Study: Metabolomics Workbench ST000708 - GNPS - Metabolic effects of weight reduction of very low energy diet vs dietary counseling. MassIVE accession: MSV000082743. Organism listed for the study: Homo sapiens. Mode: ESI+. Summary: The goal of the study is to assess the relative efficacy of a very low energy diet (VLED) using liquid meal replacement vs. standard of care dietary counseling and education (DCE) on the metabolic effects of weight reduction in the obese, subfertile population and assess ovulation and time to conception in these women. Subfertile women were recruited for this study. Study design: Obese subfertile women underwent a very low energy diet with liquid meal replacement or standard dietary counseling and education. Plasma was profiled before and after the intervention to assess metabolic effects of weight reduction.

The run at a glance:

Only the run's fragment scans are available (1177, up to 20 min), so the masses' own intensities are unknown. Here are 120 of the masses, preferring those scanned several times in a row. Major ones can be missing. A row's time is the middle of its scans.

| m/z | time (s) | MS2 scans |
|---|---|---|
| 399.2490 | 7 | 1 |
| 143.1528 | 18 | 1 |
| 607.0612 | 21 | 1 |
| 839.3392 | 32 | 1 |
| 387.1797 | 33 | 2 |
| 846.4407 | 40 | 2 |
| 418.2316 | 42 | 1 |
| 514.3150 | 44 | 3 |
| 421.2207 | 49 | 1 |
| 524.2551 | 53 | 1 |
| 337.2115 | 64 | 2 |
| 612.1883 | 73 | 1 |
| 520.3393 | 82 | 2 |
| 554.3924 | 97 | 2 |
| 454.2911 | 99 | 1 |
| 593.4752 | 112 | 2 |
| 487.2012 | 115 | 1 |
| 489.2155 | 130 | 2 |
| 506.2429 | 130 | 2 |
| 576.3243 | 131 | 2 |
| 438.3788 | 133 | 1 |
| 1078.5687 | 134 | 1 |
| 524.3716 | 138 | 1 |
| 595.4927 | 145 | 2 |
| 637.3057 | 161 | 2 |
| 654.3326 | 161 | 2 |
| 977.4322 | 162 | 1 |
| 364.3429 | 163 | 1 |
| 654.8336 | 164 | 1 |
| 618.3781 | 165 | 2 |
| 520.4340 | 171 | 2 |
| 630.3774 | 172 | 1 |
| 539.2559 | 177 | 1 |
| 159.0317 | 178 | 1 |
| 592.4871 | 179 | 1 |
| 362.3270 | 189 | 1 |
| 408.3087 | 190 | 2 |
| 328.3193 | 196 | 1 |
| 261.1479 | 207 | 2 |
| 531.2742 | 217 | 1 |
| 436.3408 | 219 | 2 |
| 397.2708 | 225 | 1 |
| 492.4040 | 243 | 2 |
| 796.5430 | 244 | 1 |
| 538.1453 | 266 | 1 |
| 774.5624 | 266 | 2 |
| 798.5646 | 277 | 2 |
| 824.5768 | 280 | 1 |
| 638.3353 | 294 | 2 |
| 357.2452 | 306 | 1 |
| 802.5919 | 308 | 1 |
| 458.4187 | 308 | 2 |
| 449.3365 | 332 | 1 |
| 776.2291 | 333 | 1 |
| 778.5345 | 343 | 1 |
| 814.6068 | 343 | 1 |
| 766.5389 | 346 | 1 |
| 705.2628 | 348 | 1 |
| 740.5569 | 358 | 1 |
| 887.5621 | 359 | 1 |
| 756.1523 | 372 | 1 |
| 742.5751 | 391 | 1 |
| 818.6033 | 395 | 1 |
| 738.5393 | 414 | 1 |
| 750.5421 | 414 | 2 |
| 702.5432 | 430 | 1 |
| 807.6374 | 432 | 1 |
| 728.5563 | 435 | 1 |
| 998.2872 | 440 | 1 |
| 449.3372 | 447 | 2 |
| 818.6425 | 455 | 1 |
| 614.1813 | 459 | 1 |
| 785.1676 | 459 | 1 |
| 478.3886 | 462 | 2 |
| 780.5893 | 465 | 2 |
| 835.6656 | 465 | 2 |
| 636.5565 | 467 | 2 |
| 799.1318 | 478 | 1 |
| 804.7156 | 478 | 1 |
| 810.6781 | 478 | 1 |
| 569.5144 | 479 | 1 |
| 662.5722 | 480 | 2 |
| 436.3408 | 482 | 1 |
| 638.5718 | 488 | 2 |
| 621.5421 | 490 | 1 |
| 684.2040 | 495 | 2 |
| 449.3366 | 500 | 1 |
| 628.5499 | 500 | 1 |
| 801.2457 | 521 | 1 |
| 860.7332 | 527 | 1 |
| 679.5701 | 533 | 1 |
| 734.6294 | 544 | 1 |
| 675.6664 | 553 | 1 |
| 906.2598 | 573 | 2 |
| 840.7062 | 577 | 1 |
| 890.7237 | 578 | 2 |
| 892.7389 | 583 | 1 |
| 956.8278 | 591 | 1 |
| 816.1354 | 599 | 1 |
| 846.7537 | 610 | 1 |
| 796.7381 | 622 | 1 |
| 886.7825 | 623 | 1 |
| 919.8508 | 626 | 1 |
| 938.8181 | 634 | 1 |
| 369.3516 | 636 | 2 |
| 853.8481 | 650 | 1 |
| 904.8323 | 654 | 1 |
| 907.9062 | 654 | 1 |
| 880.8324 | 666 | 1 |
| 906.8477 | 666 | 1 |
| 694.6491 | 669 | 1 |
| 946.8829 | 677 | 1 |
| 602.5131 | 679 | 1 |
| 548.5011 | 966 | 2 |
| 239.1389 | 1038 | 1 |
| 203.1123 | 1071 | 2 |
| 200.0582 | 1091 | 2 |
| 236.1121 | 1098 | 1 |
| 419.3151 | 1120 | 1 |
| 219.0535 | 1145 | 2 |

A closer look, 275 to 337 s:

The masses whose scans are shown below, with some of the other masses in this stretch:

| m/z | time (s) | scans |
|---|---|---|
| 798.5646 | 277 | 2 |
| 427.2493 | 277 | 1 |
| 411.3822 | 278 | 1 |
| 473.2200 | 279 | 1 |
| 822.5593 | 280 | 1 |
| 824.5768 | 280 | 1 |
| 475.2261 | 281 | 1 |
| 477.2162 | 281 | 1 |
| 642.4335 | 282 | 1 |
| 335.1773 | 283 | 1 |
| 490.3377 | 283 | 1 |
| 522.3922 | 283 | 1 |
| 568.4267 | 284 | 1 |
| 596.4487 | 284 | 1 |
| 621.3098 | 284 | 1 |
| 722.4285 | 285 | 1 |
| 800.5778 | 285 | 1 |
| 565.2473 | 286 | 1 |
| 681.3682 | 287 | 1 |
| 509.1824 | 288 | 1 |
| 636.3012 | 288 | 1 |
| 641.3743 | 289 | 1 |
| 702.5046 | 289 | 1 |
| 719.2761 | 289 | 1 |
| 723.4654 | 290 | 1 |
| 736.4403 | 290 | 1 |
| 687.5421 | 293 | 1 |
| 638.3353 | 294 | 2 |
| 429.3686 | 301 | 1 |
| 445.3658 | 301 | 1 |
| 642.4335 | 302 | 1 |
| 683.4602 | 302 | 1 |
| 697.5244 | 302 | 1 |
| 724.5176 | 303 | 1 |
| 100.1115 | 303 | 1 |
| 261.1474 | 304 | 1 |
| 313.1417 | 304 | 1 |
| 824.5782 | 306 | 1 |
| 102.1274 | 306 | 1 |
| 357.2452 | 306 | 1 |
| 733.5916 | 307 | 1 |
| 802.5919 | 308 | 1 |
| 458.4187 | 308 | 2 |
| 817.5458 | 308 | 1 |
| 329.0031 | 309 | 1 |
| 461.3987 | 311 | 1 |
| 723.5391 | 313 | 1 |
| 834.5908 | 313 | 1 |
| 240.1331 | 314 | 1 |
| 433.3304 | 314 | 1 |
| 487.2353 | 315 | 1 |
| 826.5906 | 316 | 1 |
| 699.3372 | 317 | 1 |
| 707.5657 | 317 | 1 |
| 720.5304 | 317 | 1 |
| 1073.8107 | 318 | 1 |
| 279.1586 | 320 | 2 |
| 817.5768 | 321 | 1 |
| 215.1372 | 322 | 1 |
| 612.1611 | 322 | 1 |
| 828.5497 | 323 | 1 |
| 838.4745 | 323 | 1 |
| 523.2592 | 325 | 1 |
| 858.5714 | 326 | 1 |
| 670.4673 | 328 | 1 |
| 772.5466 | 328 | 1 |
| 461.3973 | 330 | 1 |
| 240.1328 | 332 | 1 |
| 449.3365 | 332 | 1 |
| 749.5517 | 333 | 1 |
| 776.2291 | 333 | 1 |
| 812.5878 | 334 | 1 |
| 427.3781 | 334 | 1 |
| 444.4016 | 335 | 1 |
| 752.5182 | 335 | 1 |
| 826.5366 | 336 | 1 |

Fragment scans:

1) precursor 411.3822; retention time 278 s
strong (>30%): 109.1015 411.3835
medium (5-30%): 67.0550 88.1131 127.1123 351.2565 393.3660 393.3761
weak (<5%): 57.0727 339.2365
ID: Best ion formula, uncertain: C26H51O3+. The call may need more than this one scan. Estimated probability 0.69.
Annotated peaks: 411.3835: C26H51O3+ precursor | 127.1123: C8H15O+ | 109.1015: C8H13+ | 67.0550: C5H7+

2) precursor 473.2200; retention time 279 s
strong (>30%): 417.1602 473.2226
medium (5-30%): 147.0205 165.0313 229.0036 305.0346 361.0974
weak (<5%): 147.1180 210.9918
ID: Neutral losses: C4H8 to 417.1602. Ranked ion formulas (unconfirmed): C23H39O6P2+, score 0.17. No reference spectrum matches.

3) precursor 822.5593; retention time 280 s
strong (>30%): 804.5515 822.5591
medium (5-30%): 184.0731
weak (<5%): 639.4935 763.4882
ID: C46H81NO9P+; most likely C46H80NO9P as [M+H]+. No structure assigned. Estimated probability 0.95.
Annotated peaks: 822.5591: C46H81NO9P+ precursor | 804.5515: C46H79NO8P+ (loss of H2O) | 184.0731: C5H15NO4P+

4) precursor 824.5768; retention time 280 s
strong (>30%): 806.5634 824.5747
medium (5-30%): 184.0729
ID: Best ion formula, uncertain: C46H81NO9P+. What was isolated is the M+2 isotope of that ion.

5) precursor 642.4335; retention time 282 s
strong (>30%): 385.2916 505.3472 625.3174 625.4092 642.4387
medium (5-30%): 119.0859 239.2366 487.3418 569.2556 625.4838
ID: Neutral losses: NH3 to 625.4092. Small ions: 119.0859 C9H11+. No formula scored well. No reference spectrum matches.

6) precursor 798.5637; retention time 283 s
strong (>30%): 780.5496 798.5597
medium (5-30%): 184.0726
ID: C44H81NO9P+; most likely C44H80NO9P as [M+H]+. No structure assigned. Estimated probability 0.83.
Annotated peaks: 798.5597: C44H81NO9P+ precursor | 780.5496: C44H79NO8P+ (loss of H2O) | 184.0726: C5H15NO4P+

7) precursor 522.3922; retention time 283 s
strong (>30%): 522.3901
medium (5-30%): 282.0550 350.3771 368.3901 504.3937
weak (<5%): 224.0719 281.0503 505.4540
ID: Tentatively the lipid LPE O-22:1 (C27H56NO6P, [M+H]+). A better scan would help confirm this. Estimated probability 0.77.
Annotated peaks: 522.3901: C27H57NO6P+ precursor | 368.3901: C24H50NO+ | 350.3771: C24H48N+

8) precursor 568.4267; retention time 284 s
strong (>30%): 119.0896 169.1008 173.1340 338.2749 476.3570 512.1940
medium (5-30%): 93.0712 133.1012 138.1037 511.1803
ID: Small ions: 169.1008 C13H13+, 133.1012 C10H13+. No formula scored well. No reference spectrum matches.

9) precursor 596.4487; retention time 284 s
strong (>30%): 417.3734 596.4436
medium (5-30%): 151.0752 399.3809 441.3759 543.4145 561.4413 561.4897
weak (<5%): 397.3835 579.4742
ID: Ranked ion formulas (unconfirmed): C32H63NNaO7+, score 0.11; C34H62NO7+, score 0.09. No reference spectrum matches.

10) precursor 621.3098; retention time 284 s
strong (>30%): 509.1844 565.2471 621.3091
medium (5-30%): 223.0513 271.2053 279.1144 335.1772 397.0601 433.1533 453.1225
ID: C33H51O7P2+; most likely C33H50O7P2 as [M+H]+. No structure assigned. Estimated probability 0.95.
Annotated peaks: 621.3091: C33H51O7P2+ precursor | 565.2471: C29H43O7P2+ (loss of C4H8) | 509.1844: C25H35O7P2+ | 453.1225: C21H27O7P2+ | 433.1533: C19H31O7P2+ | 397.0601: C17H19O7P2+ | 279.1144: C15H20O3P+ | 271.2053: C19H27O+ | 223.0513: C11H12O3P+

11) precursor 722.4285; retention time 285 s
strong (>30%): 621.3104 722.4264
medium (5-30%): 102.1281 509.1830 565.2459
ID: Small ions: 102.1281 C6H16N+. Ranked ion formulas (unconfirmed): C35H64NO14+, score 0.09. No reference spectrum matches.

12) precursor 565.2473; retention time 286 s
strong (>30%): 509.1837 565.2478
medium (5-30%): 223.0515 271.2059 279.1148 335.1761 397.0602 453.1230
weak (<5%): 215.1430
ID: Best ion formula, uncertain: C29H43O7P2+. Estimated probability 0.58.
Annotated peaks: 565.2478: C29H43O7P2+ precursor | 509.1837: C25H35O7P2+ (loss of C4H8) | 453.1230: C21H27O7P2+ | 397.0602: C17H19O7P2+ | 271.2059: C19H27O+ | 223.0515: C11H12O3P+ | 215.1430: C15H19O+

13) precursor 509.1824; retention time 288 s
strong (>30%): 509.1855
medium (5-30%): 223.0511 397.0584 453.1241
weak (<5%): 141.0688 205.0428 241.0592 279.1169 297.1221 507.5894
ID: Reads as metal adduct ion. Estimated probability 0.66.

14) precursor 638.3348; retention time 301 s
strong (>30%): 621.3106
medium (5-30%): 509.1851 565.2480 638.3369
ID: Best ion formula, uncertain: C33H54NO7P2+. Estimated probability 0.59.
Annotated peaks: 638.3369: C33H54NO7P2+ precursor | 621.3106: C33H51O7P2+ (loss of NH3) | 565.2480: C29H43O7P2+ (loss of C4H11N) | 509.1851: C25H35O7P2+
Possible structures for C33H50O7P2 [M+NH4]+ (probability): CC(C)(C)c1ccc(OP2OCC3(CO2)COP(=O)(Oc2ccc(C(C)(C)C)cc2C(C)(C)C)OC3)c(C(C)(C)C)c1: 0.39 | none of these: 0.61

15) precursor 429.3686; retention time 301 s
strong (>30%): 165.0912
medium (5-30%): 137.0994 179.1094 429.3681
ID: Ranked ion formulas (unconfirmed): C24H49N2O4+, score 0.50. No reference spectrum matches.

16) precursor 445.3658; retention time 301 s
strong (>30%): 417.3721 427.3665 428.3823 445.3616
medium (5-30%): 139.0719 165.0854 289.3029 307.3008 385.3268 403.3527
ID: Neutral losses: CO to 417.3721. No formula scored well. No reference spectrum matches.

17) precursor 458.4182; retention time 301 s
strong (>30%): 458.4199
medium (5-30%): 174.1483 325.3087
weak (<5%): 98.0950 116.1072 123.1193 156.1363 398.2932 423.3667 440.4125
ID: C27H56NO4+; most likely C27H55NO4 as [M+H]+. No structure assigned. Estimated probability 0.82. Likely class: Fatty Acyls. A better scan would help confirm this.
Annotated peaks: 458.4199: C27H56NO4+ precursor | 440.4125: C27H54NO3+ (loss of H2O) | 325.3087: C21H41O2+ | 174.1483: C9H20NO2+ | 116.1072: C6H14NO+

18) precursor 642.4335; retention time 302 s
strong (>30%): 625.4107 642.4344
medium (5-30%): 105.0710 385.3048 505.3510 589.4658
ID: Neutral losses: NH3 to 625.4107. Small ions: 105.0710 C8H9+. No formula scored well. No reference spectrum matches.

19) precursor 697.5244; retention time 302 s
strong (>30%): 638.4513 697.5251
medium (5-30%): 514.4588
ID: [M+Na]+ of SM 32:1;O2, C37H75N2O6P. Estimated probability 0.96.
Annotated peaks: 697.5251: C37H75N2NaO6P+ precursor | 638.4513: C34H66NNaO6P+ (loss of C3H9N)

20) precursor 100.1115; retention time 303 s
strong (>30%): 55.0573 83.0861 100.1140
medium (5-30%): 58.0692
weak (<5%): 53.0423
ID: Neutral losses: NH3 to 83.0861. Small ions: 83.0861 C6H11+. No formula scored well. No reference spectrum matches.

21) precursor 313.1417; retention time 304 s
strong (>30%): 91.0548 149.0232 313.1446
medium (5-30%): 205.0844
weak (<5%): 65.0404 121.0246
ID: Likely Benzyl butyl phthalate, CCCCOC(=O)c1ccccc1C(=O)OCc1ccccc1 or a close isomer (C19H20O4, [M+H]+). Estimated probability 0.81.
Annotated peaks: 313.1446: C19H21O4+ precursor | 205.0844: C12H13O3+ | 149.0232: C8H5O3+ | 91.0548: C7H7+
Possible structures for C19H20O4 [M+H]+ (probability): Benzyl butyl phthalate, CCCCOC(=O)c1ccccc1C(=O)OCc1ccccc1: 0.45 | none of these: 0.55

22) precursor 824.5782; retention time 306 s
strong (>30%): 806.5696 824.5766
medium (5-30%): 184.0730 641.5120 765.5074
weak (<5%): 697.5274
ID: Tentatively the lipid PC 38:5;O (C46H82NO9P, [M+H]+). Estimated probability 0.59.
Annotated peaks: 824.5766: C46H83NO9P+ precursor | 806.5696: C46H81NO8P+ (loss of H2O) | 765.5074: C43H74O9P+ (loss of C3H9N) | 184.0730: C5H15NO4P+

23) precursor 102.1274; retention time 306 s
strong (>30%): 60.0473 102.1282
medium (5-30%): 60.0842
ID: Best ion formula, uncertain: C6H16N+. Some main peaks are unassigned, so the spectrum may be mixed.

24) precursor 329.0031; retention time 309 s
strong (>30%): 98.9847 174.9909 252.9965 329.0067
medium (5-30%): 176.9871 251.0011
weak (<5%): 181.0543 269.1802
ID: No formula scored well. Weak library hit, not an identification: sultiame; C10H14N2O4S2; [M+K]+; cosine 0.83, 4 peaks.

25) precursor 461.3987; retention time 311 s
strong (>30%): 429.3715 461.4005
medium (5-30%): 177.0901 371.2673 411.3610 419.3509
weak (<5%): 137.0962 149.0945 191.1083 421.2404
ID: Best ion formula, uncertain: C30H53O3+. Estimated probability 0.81.
Annotated peaks: 461.4005: C30H53O3+ precursor | 429.3715: C29H49O2+ (loss of CH4O) | 419.3509: C27H47O3+ (loss of C3H6) | 411.3610: C29H47O+ | 177.0901: C11H13O2+ | 137.0962: C9H13O+
Possible structures for C30H52O3 [M+H]+ (probability): COC1Cc2c(C)c(O)c(C)c(C)c2OC1(C)CCCC(C)CCCC(C)CCCC(C)C: 0.13 | Schleicherastatin 1, CCC(CC(O)C(C)C1CCC2C3C(OC)C=C4CC(O)CCC4(C)C3CCC12C)C(C)C: 0.13 | COC1(OC)CCC2(C)C(C1)C(=O)CC1C2CCC2(C)C(C(C)CCC(C)C(C)C)CCC12: 0.07 | COCc1c(C)c2c(c(C)c1O)CCC(C)(CCCC(C)CCCC(C)CCCC(C)C)O2: 0.07 | COCc1c(C)c(C)c(O)c2c1OC(C)(CCCC(C)CCCC(C)CCCC(C)C)CC2: 0.05 | none of these: 0.55

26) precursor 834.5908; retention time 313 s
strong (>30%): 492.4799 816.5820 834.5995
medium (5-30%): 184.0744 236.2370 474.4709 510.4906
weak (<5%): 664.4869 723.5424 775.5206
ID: Tentatively the lipid Hex2Cer 32:1;O2 (C44H83NO13, [M+H]+). Estimated probability 0.56.
Annotated peaks: 834.5995: C44H84NO13+ precursor | 816.5820: C44H82NO12+ (loss of H2O) | 775.5206: C41H75O13+ (loss of C3H9N) | 723.5424: C42H75O9+ | 510.4906: C32H64NO3+ | 492.4799: C32H62NO2+ | 236.2370: C16H30N+

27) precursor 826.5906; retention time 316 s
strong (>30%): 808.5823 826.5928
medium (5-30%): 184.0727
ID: Probably PC 38:4;O, C46H84NO9P, as [M+H]+. Estimated probability 0.71.
Annotated peaks: 826.5928: C46H85NO9P+ precursor | 808.5823: C46H83NO8P+ (loss of H2O) | 184.0727: C5H15NO4P+

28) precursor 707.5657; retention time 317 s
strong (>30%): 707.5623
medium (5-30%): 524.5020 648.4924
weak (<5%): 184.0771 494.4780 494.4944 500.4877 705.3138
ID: Neutral losses: C3H9N to 648.4924. Ranked ion formulas (unconfirmed): C38H80N2O7P+, score 0.11. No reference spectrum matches.

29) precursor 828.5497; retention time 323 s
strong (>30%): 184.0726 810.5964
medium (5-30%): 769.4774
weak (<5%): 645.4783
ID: Best ion formula, uncertain: C48H79NO8P+.

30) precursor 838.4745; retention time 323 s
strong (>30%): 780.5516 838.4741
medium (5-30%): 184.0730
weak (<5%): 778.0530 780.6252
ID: Best ion formula, uncertain: C48H69KN3O7+. Another ion of the same compound would help confirm this.

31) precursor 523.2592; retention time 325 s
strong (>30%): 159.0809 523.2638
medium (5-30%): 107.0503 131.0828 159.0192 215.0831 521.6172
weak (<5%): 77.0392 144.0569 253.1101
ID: Small ions: 107.0503 C7H7O+, 77.0392 C6H5+. No formula scored well. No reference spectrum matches.

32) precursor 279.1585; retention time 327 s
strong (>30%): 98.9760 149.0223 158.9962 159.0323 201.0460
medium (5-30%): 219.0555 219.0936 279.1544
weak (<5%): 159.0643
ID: Reads as calcium adduct ion (CaC10H27N2O4+). Estimated probability 0.73.

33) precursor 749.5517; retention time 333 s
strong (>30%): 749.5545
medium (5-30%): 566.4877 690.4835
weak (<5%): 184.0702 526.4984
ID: C41H79N2NaO6P+; most likely C41H79N2O6P as [M+Na]+. No structure assigned. Estimated probability 0.99.
Annotated peaks: 749.5545: C41H79N2NaO6P+ precursor | 690.4835: C38H70NNaO6P+ (loss of C3H9N)

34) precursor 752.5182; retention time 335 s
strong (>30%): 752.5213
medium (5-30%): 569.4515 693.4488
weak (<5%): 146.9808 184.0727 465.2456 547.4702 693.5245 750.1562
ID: C40H76NNaO8P+; most likely C40H76NO8P as [M+Na]+. No structure assigned. Estimated probability 0.98.
Annotated peaks: 752.5213: C40H76NNaO8P+ precursor | 693.4488: C37H67NaO8P+ (loss of C3H9N) | 146.9808: C2H5NaO4P+

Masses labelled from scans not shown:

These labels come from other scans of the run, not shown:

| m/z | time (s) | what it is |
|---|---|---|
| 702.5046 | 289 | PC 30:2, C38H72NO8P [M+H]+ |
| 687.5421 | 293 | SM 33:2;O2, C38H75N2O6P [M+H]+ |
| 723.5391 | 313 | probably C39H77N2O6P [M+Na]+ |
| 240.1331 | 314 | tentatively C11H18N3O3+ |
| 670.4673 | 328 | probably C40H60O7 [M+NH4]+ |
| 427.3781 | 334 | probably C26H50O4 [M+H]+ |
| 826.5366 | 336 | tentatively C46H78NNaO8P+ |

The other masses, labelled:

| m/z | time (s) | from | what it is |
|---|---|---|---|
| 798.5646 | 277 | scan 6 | probably C44H80NO9P [M+H]+ |
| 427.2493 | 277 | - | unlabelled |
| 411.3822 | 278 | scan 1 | tentatively C26H51O3+ |
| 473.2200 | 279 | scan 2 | unlabelled |
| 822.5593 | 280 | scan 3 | probably C46H80NO9P [M+H]+ |
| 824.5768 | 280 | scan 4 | perhaps an isotope peak of C46H81NO9P+ |
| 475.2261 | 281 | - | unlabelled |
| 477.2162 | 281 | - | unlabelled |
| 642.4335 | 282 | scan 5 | unlabelled |
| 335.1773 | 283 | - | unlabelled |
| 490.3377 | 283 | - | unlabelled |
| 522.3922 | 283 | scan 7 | tentatively LPE O-22:1, C27H56NO6P [M+H]+ |
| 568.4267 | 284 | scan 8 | unlabelled |
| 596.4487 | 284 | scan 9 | unlabelled |
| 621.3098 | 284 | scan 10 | probably C33H50O7P2 [M+H]+ |
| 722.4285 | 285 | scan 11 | unlabelled |
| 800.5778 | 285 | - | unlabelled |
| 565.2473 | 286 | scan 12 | tentatively C29H43O7P2+ |
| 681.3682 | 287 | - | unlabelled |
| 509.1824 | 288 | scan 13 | probably a metal adduct ion |
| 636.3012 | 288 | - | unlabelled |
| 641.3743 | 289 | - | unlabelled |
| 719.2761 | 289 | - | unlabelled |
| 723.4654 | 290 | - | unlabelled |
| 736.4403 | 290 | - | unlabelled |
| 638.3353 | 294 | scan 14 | tentatively C33H54NO7P2+ |
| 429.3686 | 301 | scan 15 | unlabelled |
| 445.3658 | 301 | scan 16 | unlabelled |
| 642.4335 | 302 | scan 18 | unlabelled |
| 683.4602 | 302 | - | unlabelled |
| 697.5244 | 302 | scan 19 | SM 32:1;O2, C37H75N2O6P [M+Na]+ |
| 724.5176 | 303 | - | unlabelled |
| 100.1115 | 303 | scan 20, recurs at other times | unlabelled (perhaps background, or a peak's tail) |
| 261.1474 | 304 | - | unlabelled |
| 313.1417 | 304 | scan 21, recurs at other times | likely Benzyl butyl phthalate or an isomer, C19H20O4 [M+H]+, usually a lab contaminant (perhaps background, or a peak's tail) |
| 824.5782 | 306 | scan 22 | tentatively PC 38:5;O, C46H82NO9P [M+H]+ |
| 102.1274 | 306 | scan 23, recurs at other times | tentatively C6H16N+ (the spectrum may be mixed) (perhaps background, or a peak's tail) |
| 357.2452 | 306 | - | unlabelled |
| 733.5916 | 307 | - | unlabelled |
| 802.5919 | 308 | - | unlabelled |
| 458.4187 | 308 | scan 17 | probably C27H55NO4 [M+H]+ |
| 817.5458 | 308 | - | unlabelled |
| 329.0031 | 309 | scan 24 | unlabelled |
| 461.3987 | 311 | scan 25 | tentatively C30H53O3+ |
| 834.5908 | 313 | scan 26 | tentatively Hex2Cer 32:1;O2, C44H83NO13 [M+H]+ |
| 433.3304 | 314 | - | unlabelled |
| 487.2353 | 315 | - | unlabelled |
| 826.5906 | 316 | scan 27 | likely PC 38:4;O, C46H84NO9P [M+H]+ |
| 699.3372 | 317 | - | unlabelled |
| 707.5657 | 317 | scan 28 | unlabelled |
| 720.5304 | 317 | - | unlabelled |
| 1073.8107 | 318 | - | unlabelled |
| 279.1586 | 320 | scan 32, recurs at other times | probably a calcium adduct ion (perhaps background, or a peak's tail) |
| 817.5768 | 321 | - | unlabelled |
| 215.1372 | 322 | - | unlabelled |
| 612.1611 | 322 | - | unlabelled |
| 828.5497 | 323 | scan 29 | tentatively C48H79NO8P+ |
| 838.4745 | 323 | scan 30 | tentatively C48H69KN3O7+ |
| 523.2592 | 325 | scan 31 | unlabelled |
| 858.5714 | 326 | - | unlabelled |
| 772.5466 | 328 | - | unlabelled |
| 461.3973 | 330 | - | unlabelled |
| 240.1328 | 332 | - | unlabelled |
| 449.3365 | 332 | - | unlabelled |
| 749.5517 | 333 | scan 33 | probably C41H79N2O6P [M+Na]+ |
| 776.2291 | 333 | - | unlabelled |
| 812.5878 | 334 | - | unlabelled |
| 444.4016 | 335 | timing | probably [M+NH4]+ of the molecule that gives 427.3781 (C26H50O4) |
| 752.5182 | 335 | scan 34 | probably C40H76NO8P [M+Na]+ |

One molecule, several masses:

- At 334 s, 2 masses probably come from one molecule, C26H50O4: 427.3781 [M+H]+ and 444.4016 [M+NH4]+.